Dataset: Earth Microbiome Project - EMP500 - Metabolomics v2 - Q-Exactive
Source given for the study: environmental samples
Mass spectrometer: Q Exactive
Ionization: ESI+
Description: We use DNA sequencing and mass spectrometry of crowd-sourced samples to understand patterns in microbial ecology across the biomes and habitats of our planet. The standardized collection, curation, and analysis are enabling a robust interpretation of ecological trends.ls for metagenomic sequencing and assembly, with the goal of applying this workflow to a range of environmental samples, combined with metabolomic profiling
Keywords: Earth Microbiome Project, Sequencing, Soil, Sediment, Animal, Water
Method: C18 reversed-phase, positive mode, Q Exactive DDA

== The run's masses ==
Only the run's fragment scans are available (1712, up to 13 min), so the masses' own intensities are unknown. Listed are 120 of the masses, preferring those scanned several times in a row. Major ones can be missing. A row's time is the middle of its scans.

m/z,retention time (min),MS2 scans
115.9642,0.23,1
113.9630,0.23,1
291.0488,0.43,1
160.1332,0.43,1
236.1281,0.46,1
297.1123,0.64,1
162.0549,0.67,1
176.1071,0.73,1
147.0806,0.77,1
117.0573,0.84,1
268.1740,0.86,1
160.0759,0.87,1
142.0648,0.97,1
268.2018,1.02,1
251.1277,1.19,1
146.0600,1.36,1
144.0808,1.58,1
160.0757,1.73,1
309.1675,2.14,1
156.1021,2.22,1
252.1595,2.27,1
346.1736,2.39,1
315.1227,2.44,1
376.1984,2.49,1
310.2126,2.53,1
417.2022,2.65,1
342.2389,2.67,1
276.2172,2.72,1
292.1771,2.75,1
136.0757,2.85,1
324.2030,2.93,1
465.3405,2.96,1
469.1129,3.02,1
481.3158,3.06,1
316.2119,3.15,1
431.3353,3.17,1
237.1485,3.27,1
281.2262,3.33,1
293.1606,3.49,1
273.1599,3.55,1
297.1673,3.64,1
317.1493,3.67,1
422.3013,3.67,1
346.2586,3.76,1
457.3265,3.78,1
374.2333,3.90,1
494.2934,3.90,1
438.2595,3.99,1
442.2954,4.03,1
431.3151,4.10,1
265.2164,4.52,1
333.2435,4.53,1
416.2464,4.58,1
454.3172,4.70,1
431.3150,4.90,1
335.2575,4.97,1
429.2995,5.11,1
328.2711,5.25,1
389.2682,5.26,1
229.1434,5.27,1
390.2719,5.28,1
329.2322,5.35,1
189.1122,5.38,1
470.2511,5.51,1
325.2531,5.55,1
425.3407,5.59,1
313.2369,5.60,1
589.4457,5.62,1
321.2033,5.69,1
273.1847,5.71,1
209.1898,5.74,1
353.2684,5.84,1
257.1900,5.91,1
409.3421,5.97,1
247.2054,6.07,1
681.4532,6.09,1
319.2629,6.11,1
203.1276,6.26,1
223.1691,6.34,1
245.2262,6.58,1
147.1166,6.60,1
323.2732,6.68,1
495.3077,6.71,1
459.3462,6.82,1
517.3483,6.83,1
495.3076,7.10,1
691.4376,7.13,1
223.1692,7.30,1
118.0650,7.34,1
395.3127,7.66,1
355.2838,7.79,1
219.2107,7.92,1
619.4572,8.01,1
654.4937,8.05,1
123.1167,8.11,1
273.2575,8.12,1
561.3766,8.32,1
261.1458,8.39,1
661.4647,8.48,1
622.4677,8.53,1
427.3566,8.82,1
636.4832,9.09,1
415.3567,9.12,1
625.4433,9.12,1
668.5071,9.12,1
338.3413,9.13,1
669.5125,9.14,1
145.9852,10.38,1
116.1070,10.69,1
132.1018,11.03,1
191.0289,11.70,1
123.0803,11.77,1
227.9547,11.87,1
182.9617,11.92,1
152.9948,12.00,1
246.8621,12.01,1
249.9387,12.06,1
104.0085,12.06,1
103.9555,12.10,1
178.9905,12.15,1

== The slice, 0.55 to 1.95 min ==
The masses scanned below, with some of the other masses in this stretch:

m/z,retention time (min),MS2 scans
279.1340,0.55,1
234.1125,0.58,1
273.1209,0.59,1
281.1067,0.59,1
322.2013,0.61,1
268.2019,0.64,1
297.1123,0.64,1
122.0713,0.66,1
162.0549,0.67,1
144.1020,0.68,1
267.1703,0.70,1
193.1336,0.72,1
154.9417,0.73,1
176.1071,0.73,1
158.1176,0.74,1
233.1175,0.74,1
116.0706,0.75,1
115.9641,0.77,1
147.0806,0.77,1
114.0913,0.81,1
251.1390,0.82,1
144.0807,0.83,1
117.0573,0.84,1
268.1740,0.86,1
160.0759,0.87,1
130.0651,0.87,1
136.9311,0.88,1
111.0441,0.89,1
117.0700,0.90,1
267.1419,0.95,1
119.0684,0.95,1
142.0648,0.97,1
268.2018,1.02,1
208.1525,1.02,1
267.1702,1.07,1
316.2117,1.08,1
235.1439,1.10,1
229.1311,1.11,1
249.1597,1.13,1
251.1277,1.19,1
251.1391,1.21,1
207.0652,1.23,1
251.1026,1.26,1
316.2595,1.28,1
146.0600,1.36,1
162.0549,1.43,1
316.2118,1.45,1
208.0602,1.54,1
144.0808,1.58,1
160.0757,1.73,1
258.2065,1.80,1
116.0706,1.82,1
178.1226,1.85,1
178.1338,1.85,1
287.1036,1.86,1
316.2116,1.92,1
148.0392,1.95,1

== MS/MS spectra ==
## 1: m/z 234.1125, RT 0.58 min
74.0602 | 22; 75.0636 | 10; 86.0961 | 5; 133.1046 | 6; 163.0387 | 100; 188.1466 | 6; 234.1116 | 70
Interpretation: [M+H]+ of C13H15NO3; best candidate, uncertain: 3-(3,4-dihydroxyphenyl)-1-pyrrolidin-1-ylprop-2-en-1-one, O=C(C=Cc1ccc(O)c(O)c1)N1CCCC1. This scan alone may not settle the call. Estimated probability 0.53.
Possible structures for C13H15NO3 [M+H]+ (probability):
  3-(3,4-dihydroxyphenyl)-1-pyrrolidin-1-ylprop-2-en-1-one, O=C(C=Cc1ccc(O)c(O)c1)N1CCCC1 0.53
  other 0.47
Annotated peaks:
  234.1116 C13H16NO3+ precursor
  163.0387 C9H7O3+ loss of C4H9N
  86.0961 C5H12N+ loss of C8H4O3
  74.0602 C3H8NO+ loss of C10H8O2

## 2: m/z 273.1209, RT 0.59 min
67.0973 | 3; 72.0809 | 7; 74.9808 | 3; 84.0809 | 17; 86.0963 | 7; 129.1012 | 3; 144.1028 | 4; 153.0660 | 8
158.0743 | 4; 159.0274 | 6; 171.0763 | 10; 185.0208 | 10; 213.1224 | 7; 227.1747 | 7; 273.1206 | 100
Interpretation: Ion formula probably C13H18N2NaO3+. Estimated probability 0.56.
Annotated peaks:
  273.1206 C13H18N2NaO3+ precursor
  213.1224 C10H17N2O3+ loss of C3HNa
  185.0208 C9H6NaO3+ loss of C4H12N2
  171.0763 C7H11N2O3+ loss of C6H7Na
  153.0660 C7H9N2O2+ loss of C6H9NaO
  144.1028 C7H14NO2+ loss of C6H4NNaO
  129.1012 C6H13N2O+ loss of C7H5NaO2
  86.0963 C5H12N+ loss of C8H6NNaO3
  84.0809 C5H10N+ loss of C8H8NNaO3
  72.0809 C4H10N+

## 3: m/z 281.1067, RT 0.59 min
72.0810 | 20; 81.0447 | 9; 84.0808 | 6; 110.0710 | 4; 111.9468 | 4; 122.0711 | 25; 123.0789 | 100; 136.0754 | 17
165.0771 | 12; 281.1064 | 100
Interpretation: [M+H]+ of C12H16N4O2S; best candidate, uncertain: Cc1ncc(Cn2c(C)c(CCO)sc2=O)c(N)n1. Estimated probability 0.53.
Possible structures (probability):
  Cc1ncc(Cn2c(C)c(CCO)sc2=O)c(N)n1 as [M+H]+ 0.53
  Cc1ncc(C[n+]2csc(CCOO)c2C)c(N)n1 as [M]+ 0.06
  CC1=C(CCO)S(=O)C=[N+]1Cc1cnc(C)nc1N as [M]+ 0.04
  Cc1ncc(C[n+]2csc(C(O)CO)c2C)c(N)n1 as [M]+ 0.03
  other 0.34
Annotated peaks:
  281.1064 C12H17N4O2S+ precursor
  165.0771 C7H9N4O+ loss of C5H8OS
  136.0754 C8H10NO+ loss of C4H7N3OS
  123.0789 C6H9N3+•
  122.0711 C6H8N3+ loss of C6H9NO2S
  110.0710 C5H8N3+ loss of C7H9NO2S
  84.0808 C5H10N+ loss of C7H7N3O2S
  81.0447 C4H5N2+
  72.0810 C4H10N+

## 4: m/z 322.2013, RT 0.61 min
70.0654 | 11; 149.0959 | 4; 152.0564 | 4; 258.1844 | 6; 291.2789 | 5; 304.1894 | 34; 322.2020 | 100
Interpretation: Ion formula C18H28NO4+; adduct and structure open.

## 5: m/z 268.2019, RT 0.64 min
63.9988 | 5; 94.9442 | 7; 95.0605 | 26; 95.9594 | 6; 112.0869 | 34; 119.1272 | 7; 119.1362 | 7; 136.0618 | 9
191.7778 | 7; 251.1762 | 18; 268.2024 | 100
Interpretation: Ion C14H26N3O2+, likely [M+H]+ of C14H25N3O2; structure open. Estimated probability 0.84.
Annotated peaks:
  268.2024 C14H26N3O2+ precursor
  251.1762 C14H23N2O2+ loss of NH3
  112.0869 C5H10N3+ loss of C9H16O2
  95.0605 C5H7N2+ loss of C9H19NO2

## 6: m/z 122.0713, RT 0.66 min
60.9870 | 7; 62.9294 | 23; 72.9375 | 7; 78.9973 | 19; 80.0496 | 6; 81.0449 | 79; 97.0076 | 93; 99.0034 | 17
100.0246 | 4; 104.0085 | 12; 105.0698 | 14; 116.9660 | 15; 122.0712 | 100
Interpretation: Ion formula C6H8N3+; adduct and structure open.

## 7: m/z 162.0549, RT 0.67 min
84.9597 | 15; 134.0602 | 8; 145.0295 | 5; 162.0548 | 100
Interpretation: Ion C9H8NO2+, likely [M+H]+ of C9H7NO2; structure open.

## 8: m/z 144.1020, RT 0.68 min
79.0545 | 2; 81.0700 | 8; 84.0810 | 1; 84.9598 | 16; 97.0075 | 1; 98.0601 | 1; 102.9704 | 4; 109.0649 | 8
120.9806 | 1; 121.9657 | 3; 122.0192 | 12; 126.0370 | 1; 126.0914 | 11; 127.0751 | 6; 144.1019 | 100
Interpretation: Ion formula C7H14NO2+; adduct and structure open.

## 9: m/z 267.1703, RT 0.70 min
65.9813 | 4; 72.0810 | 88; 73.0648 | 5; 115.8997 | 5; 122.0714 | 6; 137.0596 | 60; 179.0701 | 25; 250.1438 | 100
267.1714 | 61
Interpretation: [M+H]+ of C14H22N2O3; best candidate, uncertain: COc1cc(CCC(=O)NCCCCN)ccc1O. Estimated probability 0.69.
Possible structures for C14H22N2O3 [M+H]+ (probability):
  COc1cc(CCC(=O)NCCCCN)ccc1O 0.69
  other 0.31
Annotated peaks:
  267.1714 C14H23N2O3+ precursor
  250.1438 C14H20NO3+ loss of NH3
  179.0701 C10H11O3+ loss of C4H12N2
  137.0596 C8H9O2+ loss of C6H14N2O
  73.0648 C4H9O+ loss of C10H14N2O2
  72.0810 C4H10N+ loss of C10H13NO3

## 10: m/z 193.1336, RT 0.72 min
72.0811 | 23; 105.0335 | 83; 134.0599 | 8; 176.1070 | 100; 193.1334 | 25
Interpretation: [M+H]+ of C11H16N2O; best candidate, uncertain: Aminobutyl benzamide, NCCCCNC(=O)c1ccccc1. Estimated probability 0.68.
Possible structures for C11H16N2O [M+H]+ (probability):
  Aminobutyl benzamide, NCCCCNC(=O)c1ccccc1 0.68
  other 0.32
Annotated peaks:
  193.1334 C11H17N2O+ precursor
  176.1070 C11H14NO+ loss of NH3
  134.0599 C8H8NO+ loss of C3H9N
  105.0335 C7H5O+ loss of C4H12N2
  72.0811 C4H10N+ loss of C7H7NO

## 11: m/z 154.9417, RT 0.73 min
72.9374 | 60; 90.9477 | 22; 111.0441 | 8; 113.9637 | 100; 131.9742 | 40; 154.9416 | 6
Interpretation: Likely inorganic or metal-containing ion. Estimated probability 0.80.

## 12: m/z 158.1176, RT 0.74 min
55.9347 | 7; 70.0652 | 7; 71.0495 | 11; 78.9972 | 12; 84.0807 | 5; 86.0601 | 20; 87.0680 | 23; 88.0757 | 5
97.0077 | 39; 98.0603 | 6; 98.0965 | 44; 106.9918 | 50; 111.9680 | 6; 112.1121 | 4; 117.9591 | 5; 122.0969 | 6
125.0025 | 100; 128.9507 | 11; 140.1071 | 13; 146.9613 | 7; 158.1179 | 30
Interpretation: Ion C8H16NO2+, likely [M+H]+ of C8H15NO2; structure open. Some main peaks are unassigned, so the spectrum may be mixed.

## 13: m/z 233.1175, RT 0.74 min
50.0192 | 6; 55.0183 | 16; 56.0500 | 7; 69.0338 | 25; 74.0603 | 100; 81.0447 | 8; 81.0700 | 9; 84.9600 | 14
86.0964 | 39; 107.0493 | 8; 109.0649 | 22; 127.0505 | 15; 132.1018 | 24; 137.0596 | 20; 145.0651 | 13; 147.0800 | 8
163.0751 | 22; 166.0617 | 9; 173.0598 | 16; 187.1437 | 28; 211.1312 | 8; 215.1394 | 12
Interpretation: Small ions: 147.0800 C10H11O+, 137.0596 C8H9O2+, 109.0649 C7H9O+, 107.0493 C7H7O+, 86.0964 C5H12N+, 81.0700 C6H9+, 81.0447 C4H5N2+, 74.0603 C3H8NO+, 69.0338 C4H5O+, 56.0500 C3H6N+. No confident formula. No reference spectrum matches.

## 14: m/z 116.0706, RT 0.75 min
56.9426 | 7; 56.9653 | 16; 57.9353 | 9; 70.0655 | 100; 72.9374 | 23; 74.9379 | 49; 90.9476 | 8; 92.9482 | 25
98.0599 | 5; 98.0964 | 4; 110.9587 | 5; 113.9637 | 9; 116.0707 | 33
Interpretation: [M+H]+ of C5H9NO2, probably Proline, O=C(O)C1CCCN1.

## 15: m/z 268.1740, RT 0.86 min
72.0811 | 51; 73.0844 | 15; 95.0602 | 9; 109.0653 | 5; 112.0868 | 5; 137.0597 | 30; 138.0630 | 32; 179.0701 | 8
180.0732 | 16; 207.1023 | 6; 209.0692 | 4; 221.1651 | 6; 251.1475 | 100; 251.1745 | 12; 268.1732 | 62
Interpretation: Neutral losses: NH3 to 251.1475. Small ions: 112.0868 C5H10N3+, 72.0811 C4H10N+. No confident formula. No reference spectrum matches.

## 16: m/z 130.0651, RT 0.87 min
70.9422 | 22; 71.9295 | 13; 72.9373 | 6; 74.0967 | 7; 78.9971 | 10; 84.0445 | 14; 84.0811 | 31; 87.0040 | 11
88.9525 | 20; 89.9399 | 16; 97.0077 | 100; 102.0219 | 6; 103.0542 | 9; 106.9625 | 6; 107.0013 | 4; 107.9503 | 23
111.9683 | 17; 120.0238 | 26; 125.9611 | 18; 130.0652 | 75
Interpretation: Ion formula probably C9H8N+. Some main peaks are unassigned, so the spectrum may be mixed.

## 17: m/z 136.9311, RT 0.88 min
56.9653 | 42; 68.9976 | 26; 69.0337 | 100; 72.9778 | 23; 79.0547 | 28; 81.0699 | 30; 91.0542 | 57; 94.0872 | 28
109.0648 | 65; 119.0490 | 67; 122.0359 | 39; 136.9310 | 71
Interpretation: Neutral losses: HPO3 to 56.9653. No confident formula. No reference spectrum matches.

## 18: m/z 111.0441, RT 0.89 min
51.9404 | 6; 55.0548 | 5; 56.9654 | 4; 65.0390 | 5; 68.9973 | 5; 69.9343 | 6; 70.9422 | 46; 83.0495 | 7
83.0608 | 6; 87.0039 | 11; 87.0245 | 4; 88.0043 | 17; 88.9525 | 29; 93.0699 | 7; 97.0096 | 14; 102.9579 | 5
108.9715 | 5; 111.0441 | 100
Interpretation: Ion formula probably C6H7O2+.

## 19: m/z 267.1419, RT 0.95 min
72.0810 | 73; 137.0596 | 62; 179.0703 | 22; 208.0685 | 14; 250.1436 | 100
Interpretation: Ion formula probably C14H20NO4+. The selected precursor is its M+1 isotope peak. Estimated probability 0.53.

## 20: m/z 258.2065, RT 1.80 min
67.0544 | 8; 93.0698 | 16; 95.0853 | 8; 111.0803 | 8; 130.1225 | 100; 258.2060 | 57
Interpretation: Ion C14H28NO3+, likely [M+H]+ of C14H27NO3; structure open. Estimated probability 0.86.
Possible structures for C14H27NO3 [M+H]+ (probability):
  COCCN(CC1(C(=O)O)CCCCC1)C(C)C 0.16
  CCN(CC1(C(=O)O)CCCCC1)C(C)COC 0.06
  other 0.78
Annotated peaks:
  258.2060 C14H28NO3+ precursor
  130.1225 C7H16NO+ loss of C7H12O2
  111.0803 C7H11O+ loss of C7H17NO2
  95.0853 C7H11+ loss of C7H17NO3
  93.0698 C7H9+
  67.0544 C5H7+ loss of C9H21NO3

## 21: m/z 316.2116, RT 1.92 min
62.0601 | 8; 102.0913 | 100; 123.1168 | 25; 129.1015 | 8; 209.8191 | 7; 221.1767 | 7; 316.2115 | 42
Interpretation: Ion C16H30NO5+, likely [M+H]+ of C16H29NO5; structure open. Estimated probability 0.93.
Possible structures for C16H29NO5 [M+H]+ (probability):
  COC(=O)CCC(=O)OCCN1C(C)(C)CC(O)CC1(C)C 0.10
  CC1(C)CC(OC(=O)CCCC(=O)O)CC(C)(C)N1CCO (in silico) 0.04
  COC(=O)CCC(=O)OC1CC(C)(C)N(CCO)C(C)(C)C1 (in silico) 0.04
  other 0.82
Annotated peaks:
  316.2115 C16H30NO5+ precursor
  123.1168 C9H15+ loss of C7H15NO5
  102.0913 C5H12NO+
  62.0601 C2H8NO+

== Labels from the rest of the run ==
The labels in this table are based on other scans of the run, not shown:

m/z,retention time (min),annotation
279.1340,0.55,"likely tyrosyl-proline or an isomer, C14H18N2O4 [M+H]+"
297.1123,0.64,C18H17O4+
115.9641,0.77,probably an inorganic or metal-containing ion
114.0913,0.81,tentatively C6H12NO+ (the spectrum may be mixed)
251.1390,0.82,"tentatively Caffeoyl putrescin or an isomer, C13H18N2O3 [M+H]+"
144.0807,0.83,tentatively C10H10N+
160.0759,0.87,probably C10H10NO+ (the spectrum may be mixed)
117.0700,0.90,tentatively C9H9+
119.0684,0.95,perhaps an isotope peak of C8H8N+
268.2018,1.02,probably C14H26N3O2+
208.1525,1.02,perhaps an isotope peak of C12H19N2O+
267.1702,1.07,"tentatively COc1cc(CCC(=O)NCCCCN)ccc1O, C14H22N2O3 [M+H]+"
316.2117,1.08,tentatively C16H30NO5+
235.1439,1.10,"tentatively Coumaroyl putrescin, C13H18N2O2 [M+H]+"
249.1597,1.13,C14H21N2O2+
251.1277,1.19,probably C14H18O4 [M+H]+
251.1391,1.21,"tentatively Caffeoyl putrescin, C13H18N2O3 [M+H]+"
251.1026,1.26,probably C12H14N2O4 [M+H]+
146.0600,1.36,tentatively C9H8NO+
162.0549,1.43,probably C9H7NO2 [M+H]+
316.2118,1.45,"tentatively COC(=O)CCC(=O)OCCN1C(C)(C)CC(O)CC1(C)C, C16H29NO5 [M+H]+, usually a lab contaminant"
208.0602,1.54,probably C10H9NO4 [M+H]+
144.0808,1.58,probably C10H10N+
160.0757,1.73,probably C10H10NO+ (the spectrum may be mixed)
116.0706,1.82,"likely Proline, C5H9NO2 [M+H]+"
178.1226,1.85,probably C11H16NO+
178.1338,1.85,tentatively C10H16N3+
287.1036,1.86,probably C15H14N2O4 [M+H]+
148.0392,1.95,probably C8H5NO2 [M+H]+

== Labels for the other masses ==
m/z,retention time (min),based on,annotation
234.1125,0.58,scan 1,"tentatively 3-(3,4-dihydroxyphenyl)-1-pyrrolidin-1-ylprop-2-en-1-one, C13H15NO3 [M+H]+"
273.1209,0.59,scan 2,tentatively C13H18N2NaO3+
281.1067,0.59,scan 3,"tentatively Cc1ncc(Cn2c(C)c(CCO)sc2=O)c(N)n1, C12H16N4O2S [M+H]+"
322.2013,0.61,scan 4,probably C18H28NO4+
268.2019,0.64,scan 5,probably C14H25N3O2 [M+H]+
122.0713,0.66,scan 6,probably C6H8N3+
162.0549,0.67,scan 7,probably C9H7NO2 [M+H]+
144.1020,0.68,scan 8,probably C7H14NO2+
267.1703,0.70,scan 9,"tentatively COc1cc(CCC(=O)NCCCCN)ccc1O, C14H22N2O3 [M+H]+"
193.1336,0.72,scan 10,"tentatively Aminobutyl benzamide, C11H16N2O [M+H]+"
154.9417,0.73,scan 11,probably an inorganic or metal-containing ion
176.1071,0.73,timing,probably [M+H-NH3]+ of the molecule that gives 193.1336 (tentatively Aminobutyl benzamide)
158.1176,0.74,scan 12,probably C8H15NO2 [M+H]+ (the spectrum may be mixed)
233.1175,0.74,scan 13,unassigned
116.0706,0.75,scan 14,"likely Proline, C5H9NO2 [M+H]+"
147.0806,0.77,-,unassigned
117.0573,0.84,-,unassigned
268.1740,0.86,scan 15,unassigned
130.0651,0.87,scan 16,tentatively C9H8N+ (the spectrum may be mixed)
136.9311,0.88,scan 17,unassigned
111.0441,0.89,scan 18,tentatively C6H7O2+
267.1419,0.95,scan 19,perhaps an isotope peak of C14H20NO4+
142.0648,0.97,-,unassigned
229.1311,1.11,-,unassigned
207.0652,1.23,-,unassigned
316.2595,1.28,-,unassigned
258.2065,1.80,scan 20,probably C14H27NO3 [M+H]+
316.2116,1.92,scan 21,probably C16H29NO5 [M+H]+

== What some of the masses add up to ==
- At 0.72 min, 2 masses probably come from one molecule, tentatively Aminobutyl benzamide (C11H16N2O): 193.1336 [M+H]+ and 176.1071 [M+H-NH3]+.